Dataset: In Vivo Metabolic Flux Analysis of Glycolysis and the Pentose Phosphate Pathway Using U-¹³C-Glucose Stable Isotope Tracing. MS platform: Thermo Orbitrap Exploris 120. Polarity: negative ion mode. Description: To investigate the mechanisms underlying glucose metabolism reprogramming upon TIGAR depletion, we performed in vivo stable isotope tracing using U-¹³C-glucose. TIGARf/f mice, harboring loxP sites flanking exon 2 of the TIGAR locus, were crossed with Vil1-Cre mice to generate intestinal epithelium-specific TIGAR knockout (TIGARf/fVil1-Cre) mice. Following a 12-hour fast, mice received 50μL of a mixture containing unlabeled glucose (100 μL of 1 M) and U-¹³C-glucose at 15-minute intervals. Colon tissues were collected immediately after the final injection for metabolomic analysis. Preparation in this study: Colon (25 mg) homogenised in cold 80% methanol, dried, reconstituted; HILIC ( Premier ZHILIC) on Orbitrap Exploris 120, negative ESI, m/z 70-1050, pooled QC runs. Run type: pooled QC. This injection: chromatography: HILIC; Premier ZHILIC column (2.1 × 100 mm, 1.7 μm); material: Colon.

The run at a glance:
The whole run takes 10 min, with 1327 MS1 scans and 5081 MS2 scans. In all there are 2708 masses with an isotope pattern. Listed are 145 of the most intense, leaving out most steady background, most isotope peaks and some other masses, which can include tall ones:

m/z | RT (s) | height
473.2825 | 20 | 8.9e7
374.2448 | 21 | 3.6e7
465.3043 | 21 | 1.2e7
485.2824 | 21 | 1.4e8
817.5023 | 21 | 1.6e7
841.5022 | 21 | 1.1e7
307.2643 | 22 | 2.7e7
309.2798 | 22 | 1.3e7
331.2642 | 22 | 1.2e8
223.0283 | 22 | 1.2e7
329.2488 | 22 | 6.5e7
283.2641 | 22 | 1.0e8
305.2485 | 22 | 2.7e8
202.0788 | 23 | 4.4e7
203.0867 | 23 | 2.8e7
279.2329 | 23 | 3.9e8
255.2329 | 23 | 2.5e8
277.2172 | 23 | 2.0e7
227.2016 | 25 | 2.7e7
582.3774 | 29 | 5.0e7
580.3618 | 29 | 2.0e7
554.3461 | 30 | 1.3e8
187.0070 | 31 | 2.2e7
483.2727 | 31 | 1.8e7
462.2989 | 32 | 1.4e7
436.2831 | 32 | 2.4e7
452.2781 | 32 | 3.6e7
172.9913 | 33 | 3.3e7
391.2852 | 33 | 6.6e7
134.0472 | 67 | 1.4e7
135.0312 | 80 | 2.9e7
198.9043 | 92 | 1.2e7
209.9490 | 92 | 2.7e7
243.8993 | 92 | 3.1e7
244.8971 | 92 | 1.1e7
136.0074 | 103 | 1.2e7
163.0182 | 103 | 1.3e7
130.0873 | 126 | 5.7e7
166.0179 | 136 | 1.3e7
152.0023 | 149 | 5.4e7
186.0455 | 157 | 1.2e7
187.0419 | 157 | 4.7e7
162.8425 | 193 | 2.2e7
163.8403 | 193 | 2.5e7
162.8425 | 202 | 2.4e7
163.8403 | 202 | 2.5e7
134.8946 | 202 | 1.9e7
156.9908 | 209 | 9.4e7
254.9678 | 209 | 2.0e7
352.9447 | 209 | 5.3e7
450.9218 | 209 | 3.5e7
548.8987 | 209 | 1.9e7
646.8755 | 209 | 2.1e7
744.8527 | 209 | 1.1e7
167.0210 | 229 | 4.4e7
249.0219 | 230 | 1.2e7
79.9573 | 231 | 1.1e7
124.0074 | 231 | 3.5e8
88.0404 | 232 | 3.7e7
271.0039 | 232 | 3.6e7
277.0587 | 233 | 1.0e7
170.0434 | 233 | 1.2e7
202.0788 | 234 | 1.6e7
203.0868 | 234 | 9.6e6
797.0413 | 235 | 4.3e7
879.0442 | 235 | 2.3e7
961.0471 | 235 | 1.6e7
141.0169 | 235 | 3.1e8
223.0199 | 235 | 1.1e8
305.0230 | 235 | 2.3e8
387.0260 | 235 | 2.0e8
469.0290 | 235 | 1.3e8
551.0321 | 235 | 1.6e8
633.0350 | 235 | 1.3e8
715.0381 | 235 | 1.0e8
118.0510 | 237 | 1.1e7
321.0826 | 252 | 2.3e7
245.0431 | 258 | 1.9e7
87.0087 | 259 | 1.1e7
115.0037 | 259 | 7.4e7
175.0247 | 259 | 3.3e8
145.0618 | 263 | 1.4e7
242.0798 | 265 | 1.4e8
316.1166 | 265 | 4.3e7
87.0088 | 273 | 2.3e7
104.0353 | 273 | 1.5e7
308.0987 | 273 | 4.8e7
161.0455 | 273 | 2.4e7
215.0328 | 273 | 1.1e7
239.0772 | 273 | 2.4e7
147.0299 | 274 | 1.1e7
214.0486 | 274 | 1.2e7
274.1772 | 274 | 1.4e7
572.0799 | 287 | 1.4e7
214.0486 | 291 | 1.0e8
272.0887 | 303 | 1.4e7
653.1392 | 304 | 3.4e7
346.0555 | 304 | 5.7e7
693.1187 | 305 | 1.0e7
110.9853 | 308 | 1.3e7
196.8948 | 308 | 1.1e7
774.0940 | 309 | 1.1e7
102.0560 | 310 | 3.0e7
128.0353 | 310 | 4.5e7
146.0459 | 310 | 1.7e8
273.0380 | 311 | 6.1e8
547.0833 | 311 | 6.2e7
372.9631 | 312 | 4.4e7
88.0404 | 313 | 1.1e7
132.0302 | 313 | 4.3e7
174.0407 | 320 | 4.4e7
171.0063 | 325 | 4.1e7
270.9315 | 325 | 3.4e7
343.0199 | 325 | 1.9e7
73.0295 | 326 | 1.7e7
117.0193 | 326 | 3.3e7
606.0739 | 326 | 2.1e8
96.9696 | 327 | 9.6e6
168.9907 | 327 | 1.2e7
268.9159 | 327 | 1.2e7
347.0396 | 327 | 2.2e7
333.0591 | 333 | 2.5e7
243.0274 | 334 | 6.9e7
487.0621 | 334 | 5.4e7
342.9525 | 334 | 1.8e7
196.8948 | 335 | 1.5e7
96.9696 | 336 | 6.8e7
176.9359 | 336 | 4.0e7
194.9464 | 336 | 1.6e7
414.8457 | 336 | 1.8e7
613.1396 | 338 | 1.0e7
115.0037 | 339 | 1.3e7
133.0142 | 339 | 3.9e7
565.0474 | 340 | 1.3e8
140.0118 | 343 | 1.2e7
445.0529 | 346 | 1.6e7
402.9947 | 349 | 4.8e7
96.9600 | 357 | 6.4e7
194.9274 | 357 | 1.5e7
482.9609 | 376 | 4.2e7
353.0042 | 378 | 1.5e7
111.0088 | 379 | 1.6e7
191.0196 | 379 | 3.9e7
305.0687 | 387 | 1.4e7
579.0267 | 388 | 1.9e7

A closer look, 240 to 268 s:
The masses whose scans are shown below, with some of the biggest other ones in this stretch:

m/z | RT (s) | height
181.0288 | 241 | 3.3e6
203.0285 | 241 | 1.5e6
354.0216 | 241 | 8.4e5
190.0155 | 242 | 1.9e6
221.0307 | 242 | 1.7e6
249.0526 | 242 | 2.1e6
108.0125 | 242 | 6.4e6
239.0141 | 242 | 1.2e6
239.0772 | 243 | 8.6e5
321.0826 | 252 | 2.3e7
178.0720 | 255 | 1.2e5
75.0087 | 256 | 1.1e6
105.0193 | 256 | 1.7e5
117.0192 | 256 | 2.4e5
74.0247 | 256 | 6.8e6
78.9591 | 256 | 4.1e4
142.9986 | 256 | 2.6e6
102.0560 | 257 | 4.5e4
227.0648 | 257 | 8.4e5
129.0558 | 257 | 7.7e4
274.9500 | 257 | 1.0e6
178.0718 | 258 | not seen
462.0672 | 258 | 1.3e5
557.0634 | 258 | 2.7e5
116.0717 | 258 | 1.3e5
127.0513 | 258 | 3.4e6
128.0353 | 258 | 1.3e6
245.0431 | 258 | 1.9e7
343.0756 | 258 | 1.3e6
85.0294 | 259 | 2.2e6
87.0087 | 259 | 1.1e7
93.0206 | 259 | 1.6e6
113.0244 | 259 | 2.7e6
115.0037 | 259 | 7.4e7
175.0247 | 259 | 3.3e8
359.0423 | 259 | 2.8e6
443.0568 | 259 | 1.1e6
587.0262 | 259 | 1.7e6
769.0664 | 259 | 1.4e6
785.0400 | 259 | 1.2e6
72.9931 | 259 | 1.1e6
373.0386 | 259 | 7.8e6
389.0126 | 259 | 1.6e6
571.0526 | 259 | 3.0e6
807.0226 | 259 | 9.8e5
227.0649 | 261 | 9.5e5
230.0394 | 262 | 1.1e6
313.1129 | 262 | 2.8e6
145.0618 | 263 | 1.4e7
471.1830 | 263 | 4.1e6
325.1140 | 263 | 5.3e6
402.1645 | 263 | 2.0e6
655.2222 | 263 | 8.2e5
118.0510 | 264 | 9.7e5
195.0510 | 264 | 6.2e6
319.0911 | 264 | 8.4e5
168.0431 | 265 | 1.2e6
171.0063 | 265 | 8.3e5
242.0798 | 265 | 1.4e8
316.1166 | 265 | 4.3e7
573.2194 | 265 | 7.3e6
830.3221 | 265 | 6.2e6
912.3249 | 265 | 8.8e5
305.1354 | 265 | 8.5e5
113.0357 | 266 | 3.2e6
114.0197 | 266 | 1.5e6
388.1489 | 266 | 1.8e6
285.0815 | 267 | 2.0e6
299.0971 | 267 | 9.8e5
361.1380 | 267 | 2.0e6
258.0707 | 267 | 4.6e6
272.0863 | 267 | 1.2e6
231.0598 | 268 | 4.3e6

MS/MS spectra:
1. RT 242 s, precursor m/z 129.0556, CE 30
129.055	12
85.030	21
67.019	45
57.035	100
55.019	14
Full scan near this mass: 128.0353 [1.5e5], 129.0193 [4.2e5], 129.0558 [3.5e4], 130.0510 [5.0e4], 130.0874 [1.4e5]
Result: Ion formula C6H9O3-; adduct and structure open. Confidence 1.00.
Peaks: 55.019: C3H3O- (loss of C3H6O2); 57.035: C3H5O- (loss of C3H4O2); 67.019: C4H3O- (loss of C2H6O2); 85.030: C4H5O2- (loss of C2H4O); 129.055: C6H9O3- (precursor)

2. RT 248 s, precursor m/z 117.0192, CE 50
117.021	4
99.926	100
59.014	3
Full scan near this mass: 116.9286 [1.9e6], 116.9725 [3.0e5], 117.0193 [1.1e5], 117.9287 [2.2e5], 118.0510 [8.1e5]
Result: Ion formula C4H5O4-; adduct and structure open. The spectrum may be mixed.

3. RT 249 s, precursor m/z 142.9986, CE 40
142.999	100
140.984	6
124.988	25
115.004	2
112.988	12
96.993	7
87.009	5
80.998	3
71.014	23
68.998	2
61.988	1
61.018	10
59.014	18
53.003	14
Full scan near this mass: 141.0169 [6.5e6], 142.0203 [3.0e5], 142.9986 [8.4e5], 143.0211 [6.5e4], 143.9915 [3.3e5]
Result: Ion formula C5H3O5-; adduct and structure open. Confidence 1.00.
Peaks: 53.003: C3HO- (loss of C2H2O4); 59.014: C2H3O2- (loss of C3O3); 68.998: C3HO2- (loss of C2H2O3); 71.014: C3H3O2- (loss of C2O3); 80.998: C4HO2- (loss of CH2O3); 87.009: C3H3O3- (loss of C2O2); 96.993: C4HO3- (loss of CH2O2); 112.988: C4HO4- (loss of CH2O); 115.004: C4H3O4- (loss of CO); 142.999: C5H3O5- (precursor)

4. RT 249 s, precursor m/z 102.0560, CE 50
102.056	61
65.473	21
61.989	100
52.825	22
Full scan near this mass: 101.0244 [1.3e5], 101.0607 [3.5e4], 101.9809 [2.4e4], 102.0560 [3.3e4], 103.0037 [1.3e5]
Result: Ion formula C4H8NO2-; adduct and structure open. This scan alone may not settle the call. Much of the strong signal is not assigned to this ion. The spectrum may be mixed.

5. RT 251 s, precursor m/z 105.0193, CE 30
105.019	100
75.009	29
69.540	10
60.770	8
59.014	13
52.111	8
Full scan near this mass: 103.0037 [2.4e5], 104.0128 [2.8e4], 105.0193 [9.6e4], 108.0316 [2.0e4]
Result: Ion formula C3H5O4-; adduct and structure open. Confidence 0.99. Class: Organooxygen compounds.
Peaks: 59.014: C2H3O2- (loss of CH2O2); 75.009: C2H3O3- (loss of CH2O); 105.019: C3H5O4- (precursor)

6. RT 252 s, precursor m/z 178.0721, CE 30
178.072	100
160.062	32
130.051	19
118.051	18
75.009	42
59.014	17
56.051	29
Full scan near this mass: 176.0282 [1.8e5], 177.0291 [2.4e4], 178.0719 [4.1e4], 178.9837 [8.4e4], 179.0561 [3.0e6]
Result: Ion formula C6H12NO5-; adduct and structure open. Confidence 0.99.
Peaks: 56.051: C3H6N- (loss of C3H6O5); 59.014: C2H3O2- (loss of C4H9NO3); 75.009: C2H3O3- (loss of C4H9NO2); 118.051: C4H8NO3- (loss of C2H4O2); 130.051: C5H8NO3- (loss of CH4O2); 160.062: C6H10NO4- (loss of H2O); 178.072: C6H12NO5- (precursor)

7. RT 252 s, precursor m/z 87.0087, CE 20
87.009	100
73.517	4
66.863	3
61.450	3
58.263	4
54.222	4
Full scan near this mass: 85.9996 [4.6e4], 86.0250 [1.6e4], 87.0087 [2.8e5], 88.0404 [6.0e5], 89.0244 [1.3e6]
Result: Ion formula C3H3O3-; adduct and structure open. This scan alone may not settle the call.

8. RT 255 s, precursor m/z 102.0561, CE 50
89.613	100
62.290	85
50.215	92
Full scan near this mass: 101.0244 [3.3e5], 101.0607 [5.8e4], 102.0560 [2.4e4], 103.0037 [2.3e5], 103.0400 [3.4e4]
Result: Ion formula C4H8NO2-; adduct and structure open. This scan alone may not settle the call. Much of the strong signal is not assigned to this ion. The spectrum may be mixed.

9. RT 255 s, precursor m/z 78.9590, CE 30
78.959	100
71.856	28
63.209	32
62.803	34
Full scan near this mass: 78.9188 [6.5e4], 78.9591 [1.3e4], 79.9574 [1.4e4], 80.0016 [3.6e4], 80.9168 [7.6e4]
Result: Ion formula O3P-; adduct and structure open. Possibly formed in the source. The spectrum may be mixed.

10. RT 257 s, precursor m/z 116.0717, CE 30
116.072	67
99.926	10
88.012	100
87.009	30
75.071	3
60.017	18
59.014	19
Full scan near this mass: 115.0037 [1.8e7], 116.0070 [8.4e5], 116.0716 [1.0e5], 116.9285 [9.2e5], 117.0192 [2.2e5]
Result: Best ion formula, uncertain: C5H10NO2-. Much of the strong signal is not assigned to this ion. The spectrum may be mixed.

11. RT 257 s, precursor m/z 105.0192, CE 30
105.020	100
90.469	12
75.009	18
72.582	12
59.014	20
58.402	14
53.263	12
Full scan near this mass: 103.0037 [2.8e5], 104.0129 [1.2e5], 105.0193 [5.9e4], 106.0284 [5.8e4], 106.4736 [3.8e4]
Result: Best ion formula, uncertain: C3H5O4-.

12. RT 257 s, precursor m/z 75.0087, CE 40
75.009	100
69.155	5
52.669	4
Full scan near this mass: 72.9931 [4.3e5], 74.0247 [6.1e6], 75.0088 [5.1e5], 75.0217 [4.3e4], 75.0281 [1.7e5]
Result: Best ion formula, uncertain: C2H3O3-. Possibly formed in the source.

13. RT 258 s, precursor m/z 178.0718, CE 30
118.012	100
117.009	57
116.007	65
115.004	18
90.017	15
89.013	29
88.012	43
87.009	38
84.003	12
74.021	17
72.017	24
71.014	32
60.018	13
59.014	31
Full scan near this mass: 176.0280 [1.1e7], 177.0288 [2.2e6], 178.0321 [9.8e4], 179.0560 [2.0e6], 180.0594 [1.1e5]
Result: Best ion formula, uncertain: C6H12NO5-. This scan alone may not settle the call. Much of the strong signal is not assigned to this ion.

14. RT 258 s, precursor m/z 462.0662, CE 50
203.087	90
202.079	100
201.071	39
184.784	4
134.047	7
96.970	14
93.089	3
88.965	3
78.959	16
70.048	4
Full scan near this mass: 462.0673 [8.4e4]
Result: Reads as copper adduct ion (CuC14H25NO12-). Confidence 0.53.

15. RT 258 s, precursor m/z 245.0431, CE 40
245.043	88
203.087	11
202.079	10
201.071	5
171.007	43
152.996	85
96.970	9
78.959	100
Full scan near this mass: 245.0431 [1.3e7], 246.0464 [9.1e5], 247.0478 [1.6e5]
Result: Ion formula C6H14O8P-; adduct and structure open. Confidence 1.00.
Peaks: 78.959: O3P- (loss of C6H14O5); 96.970: H2O4P- (loss of C6H12O4); 152.996: C3H6O5P- (loss of C3H8O3); 171.007: C3H8O6P- (loss of C3H6O2); 245.043: C6H14O8P- (precursor)

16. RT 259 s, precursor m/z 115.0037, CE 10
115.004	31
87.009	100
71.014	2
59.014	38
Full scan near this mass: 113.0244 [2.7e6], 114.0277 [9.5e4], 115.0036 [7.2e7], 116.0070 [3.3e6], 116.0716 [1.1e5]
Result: Likely formula C4H4O4 ([M-H]-, ion C4H3O4-). Confidence 0.99.
Chance of each structure for C4H4O4 [M-H]-: 2-formyloxyprop-2-enoic acid, C=C(OC=O)C(=O)O 8%; 3,3-dihydroxyfuran-2-one, O=C1OC=CC1(O)O 7%; Formylpyruvate, O=CCC(=O)C(=O)O 4%; something else 81%
Peaks: 59.014: C2H3O2- (loss of C2O2); 87.009: C3H3O3- (loss of CO); 115.004: C4H3O4- (precursor)

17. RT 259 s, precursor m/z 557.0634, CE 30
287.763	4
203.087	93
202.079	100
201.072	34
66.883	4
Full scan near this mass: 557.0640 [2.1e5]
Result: Tentative formulas, best first: C18H21O20-, score 0.77; C29H18O10P-, score 0.13. If right, neutral C18H22O20, [M-H]-. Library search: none.

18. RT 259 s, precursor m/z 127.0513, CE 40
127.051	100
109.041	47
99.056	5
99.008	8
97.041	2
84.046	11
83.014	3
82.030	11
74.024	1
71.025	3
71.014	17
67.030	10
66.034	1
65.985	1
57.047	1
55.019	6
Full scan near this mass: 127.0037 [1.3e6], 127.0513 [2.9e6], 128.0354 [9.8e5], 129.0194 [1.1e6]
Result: Ion formula C5H7N2O2-; adduct and structure open. Confidence 1.00.
Peaks: 55.019: C3H3O- (loss of C2H4N2O); 67.030: C3H3N2- (loss of C2H4O2); 71.014: C3H3O2- (loss of C2H4N2); 71.025: C2H3N2O- (loss of C3H4O); 82.030: C4H4NO- (loss of CH3NO); 83.014: C4H3O2- (loss of CH4N2); 84.046: C4H6NO- (loss of HNCO); 97.041: C4H5N2O- (loss of CH2O); 99.056: C4H7N2O- (loss of CO); 109.041: C5H5N2O- (loss of H2O); 127.051: C5H7N2O2- (precursor)

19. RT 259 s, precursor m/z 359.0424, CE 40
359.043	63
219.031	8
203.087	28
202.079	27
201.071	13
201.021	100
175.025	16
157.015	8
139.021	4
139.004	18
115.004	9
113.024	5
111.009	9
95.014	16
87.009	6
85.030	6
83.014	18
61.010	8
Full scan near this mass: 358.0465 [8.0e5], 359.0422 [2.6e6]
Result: Small ions: 115.004 C4H3O4-, 113.024 C5H5O3-, 111.009 C5H3O3-, 95.014 C5H3O2-, 87.009 C3H3O3-, 85.030 C4H5O2-, 83.014 C4H3O2-. No formula scored well. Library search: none.

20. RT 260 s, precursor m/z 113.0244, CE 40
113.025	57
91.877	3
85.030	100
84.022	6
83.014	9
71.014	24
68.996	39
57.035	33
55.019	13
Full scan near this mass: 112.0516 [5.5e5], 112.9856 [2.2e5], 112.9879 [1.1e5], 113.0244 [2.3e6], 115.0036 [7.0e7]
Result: Likely formula C5H6O3 ([M-H]-, ion C5H5O3-). Confidence 0.96.
Chance of each structure for C5H6O3 [M-H]-: CC1=C(O)C(=O)CO1 37%; 2-hydroxypent-2-enedial, O=CCC=C(O)C=O 12%; 2-hydroxy-5-methylfuran-3-one, CC1=CC(=O)C(O)O1 4%; something else 47%
Peaks: 55.019: C3H3O- (loss of C2H2O2); 57.035: C3H5O- (loss of C2O2); 71.014: C3H3O2- (loss of C2H2O); 83.014: C4H3O2- (loss of CH2O); 85.030: C4H5O2- (loss of CO); 113.025: C5H5O3- (precursor)

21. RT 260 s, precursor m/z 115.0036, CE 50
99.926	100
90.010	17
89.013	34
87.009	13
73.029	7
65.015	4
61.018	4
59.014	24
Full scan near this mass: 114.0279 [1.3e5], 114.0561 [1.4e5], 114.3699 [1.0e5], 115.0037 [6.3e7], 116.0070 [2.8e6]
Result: Likely formula C4H4O4 ([M-H]-, ion C4H3O4-). Much of the strong signal is not assigned to this ion.

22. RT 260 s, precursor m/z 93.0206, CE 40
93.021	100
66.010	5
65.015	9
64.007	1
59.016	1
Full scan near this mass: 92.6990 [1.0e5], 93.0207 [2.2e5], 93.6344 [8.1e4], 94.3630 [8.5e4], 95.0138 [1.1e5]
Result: Likely formula C3H2N4 ([M-H]-, ion C3HN4-).

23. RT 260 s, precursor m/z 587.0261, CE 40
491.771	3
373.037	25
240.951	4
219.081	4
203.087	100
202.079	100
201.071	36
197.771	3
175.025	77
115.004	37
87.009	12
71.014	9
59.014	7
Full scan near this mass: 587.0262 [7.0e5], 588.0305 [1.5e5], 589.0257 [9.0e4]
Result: Small ions: 115.004 C4H3O4-, 87.009 C3H3O3-, 71.014 C3H3O2-, 59.014 C2H3O2-. No formula scored well. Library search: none.

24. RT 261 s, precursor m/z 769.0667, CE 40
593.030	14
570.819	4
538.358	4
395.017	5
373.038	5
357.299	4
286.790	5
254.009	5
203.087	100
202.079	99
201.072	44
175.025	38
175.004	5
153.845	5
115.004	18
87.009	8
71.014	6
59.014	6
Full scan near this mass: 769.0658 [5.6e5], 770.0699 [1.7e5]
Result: Small ions: 115.004 C4H3O4-, 87.009 C3H3O3-, 71.014 C3H3O2-, 59.014 C2H3O2-. No formula scored well. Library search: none.

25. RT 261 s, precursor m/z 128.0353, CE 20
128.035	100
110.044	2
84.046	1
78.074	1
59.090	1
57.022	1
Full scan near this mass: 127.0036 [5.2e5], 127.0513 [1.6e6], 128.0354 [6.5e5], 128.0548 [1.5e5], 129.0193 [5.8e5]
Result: Best ion formula, uncertain: C5H6NO3-.

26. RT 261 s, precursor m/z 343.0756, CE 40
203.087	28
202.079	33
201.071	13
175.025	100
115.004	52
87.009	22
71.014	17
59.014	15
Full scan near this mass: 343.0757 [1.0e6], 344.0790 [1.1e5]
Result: Small ions: 115.004 C4H3O4-, 87.009 C3H3O3-, 71.014 C3H3O2-, 59.014 C2H3O2-. No formula scored well. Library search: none.

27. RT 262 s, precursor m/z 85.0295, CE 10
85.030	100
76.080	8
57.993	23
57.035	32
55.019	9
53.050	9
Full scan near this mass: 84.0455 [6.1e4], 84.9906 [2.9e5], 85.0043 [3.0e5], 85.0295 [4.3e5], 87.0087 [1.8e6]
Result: Likely formula C4H6O2 ([M-H]-, ion C4H5O2-). Confidence 0.83. The spectrum may be mixed.
Chance of each structure for C4H6O2 [M-H]-: Methacrylic acid, C=C(C)C(=O)O 24%; Cyclopropane carboxylic acid, O=C(O)C1CC1 9%; 5-oxabicyclo[2.1.0]pentan-1-ol, OC12CCC1O2 7%; something else 60%
Peaks: 55.019: C3H3O- (loss of CH2O); 57.035: C3H5O- (loss of CO); 85.030: C4H5O2- (precursor)

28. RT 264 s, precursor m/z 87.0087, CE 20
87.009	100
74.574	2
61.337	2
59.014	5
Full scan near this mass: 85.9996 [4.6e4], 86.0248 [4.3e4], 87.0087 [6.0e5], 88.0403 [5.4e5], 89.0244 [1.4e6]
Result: Comes out with scan 16, which has this ion among its fragments, so it may be a piece formed before the scan. From this scan alone: Likely formula C3H4O3 ([M-H]-, ion C3H3O3-). This scan alone may not settle the call. Confidence 0.92.
Chance of each structure for C3H4O3 [M-H]-: Glycidic acid, O=C(O)C1CO1 23%; Pyruvic acid, CC(=O)C(=O)O 8%; something else 69%
Peaks: 59.014: C2H3O2- (loss of CO); 87.009: C3H3O3- (precursor)

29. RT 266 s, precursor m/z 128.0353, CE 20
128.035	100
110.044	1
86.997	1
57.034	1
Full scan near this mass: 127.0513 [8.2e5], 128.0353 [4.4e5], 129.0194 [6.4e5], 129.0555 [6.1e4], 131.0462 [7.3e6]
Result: Ion formula C5H6NO3-; adduct and structure open. This scan alone may not settle the call. Confidence 0.98.
Peaks: 57.034: C3H5O- (loss of C2HNO2); 128.035: C5H6NO3- (precursor)

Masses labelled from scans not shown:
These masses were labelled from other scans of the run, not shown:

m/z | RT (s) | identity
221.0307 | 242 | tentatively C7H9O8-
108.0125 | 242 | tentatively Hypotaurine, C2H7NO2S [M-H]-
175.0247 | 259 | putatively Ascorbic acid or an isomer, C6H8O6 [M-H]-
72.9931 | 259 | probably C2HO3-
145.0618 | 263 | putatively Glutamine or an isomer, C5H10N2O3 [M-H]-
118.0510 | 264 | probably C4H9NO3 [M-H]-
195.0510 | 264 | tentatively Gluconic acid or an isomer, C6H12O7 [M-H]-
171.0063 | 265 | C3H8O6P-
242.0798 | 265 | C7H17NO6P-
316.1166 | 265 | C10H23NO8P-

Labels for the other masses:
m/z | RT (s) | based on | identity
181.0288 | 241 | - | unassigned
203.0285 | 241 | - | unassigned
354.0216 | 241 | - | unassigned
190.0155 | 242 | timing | probably [M-H+CH3COONa]- of the molecule that gives 108.0125 (tentatively Hypotaurine)
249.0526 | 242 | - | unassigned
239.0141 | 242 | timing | probably [2M+Na-2H]- of the molecule that gives 108.0125 (tentatively Hypotaurine)
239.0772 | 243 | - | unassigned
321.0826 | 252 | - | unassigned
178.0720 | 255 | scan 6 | C6H12NO5-
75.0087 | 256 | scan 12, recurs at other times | tentatively C2H3O3- (perhaps background, or a peak's tail)
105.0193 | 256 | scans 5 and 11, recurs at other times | C3H5O4- (perhaps background, or a peak's tail)
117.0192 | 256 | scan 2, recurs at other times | probably C4H5O4- (the spectrum may be mixed) (perhaps background, or a peak's tail)
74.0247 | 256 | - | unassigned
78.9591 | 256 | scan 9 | probably O3P- (the spectrum may be mixed)
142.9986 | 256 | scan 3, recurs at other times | C5H3O5- (perhaps background, or a peak's tail)
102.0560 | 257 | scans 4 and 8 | probably C4H8NO2- (the spectrum may be mixed)
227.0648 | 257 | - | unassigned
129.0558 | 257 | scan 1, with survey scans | probably an isotope peak of 127.0513, and not the ion that its scan alone suggests
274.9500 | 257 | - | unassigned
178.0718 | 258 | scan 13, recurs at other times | tentatively C6H12NO5- (the spectrum may be mixed) (not in the survey scan, so doubtful) (perhaps background, or a peak's tail)
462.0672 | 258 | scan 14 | probably a copper adduct ion
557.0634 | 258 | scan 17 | unassigned
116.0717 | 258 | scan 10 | tentatively C5H10NO2- (the spectrum may be mixed)
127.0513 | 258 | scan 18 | C5H7N2O2-
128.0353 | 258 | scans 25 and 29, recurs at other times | tentatively C5H6NO3- (perhaps background, or a peak's tail)
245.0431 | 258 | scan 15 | C6H14O8P-
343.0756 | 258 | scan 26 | unassigned
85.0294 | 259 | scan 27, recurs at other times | probably C4H6O2 [M-H]- (the spectrum may be mixed) (perhaps background, or a peak's tail)
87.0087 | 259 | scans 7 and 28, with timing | C3H3O3-, probably an in-source fragment of the molecule that gives 115.0037 (C4H4O4)
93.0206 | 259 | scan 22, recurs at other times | probably C3H2N4 [M-H]- (perhaps background, or a peak's tail)
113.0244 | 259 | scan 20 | probably C5H6O3 [M-H]-
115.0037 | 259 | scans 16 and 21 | probably C4H4O4 [M-H]-
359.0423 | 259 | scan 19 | unassigned
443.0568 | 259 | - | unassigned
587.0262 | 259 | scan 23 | unassigned
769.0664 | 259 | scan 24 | unassigned
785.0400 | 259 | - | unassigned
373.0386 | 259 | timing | probably [2M+Na-2H]- of the molecule that gives 175.0247 (putatively Ascorbic acid or an isomer)
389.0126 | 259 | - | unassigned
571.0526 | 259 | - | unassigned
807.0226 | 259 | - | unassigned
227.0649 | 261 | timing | probably [M-H+CH3COONa]- of the molecule that gives 145.0618 (putatively Glutamine or an isomer)
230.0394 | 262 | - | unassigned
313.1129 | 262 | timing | probably [2M+Na-2H]- of the molecule that gives 145.0618 (putatively Glutamine or an isomer)
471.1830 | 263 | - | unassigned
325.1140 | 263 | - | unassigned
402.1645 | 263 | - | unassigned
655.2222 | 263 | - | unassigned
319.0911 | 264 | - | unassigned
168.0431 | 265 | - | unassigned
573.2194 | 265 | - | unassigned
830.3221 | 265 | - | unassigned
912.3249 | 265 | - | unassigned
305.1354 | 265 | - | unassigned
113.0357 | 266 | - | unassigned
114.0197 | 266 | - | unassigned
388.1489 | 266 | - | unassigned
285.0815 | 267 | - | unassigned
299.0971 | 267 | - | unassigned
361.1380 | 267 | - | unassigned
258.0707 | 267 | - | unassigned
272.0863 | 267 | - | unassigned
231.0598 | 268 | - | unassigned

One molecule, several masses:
- At 242 s, 3 masses probably come from one molecule, tentatively Hypotaurine (C2H7NO2S): 108.0125 [M-H]-, 190.0155 [M-H+CH3COONa]- and 239.0141 [2M+Na-2H]-.
- At 259 s, 2 masses probably come from one molecule, putatively Ascorbic acid or an isomer (C6H8O6): 175.0247 [M-H]- and 373.0386 [2M+Na-2H]-.
- At 259 s, 2 masses probably come from one molecule, C4H4O4: 115.0037 [M-H]- and 87.0087 fragment.
- At 263 s, 3 masses probably come from one molecule, putatively Glutamine or an isomer (C5H10N2O3): 145.0618 [M-H]-, 227.0649 [M-H+CH3COONa]- and 313.1129 [2M+Na-2H]-.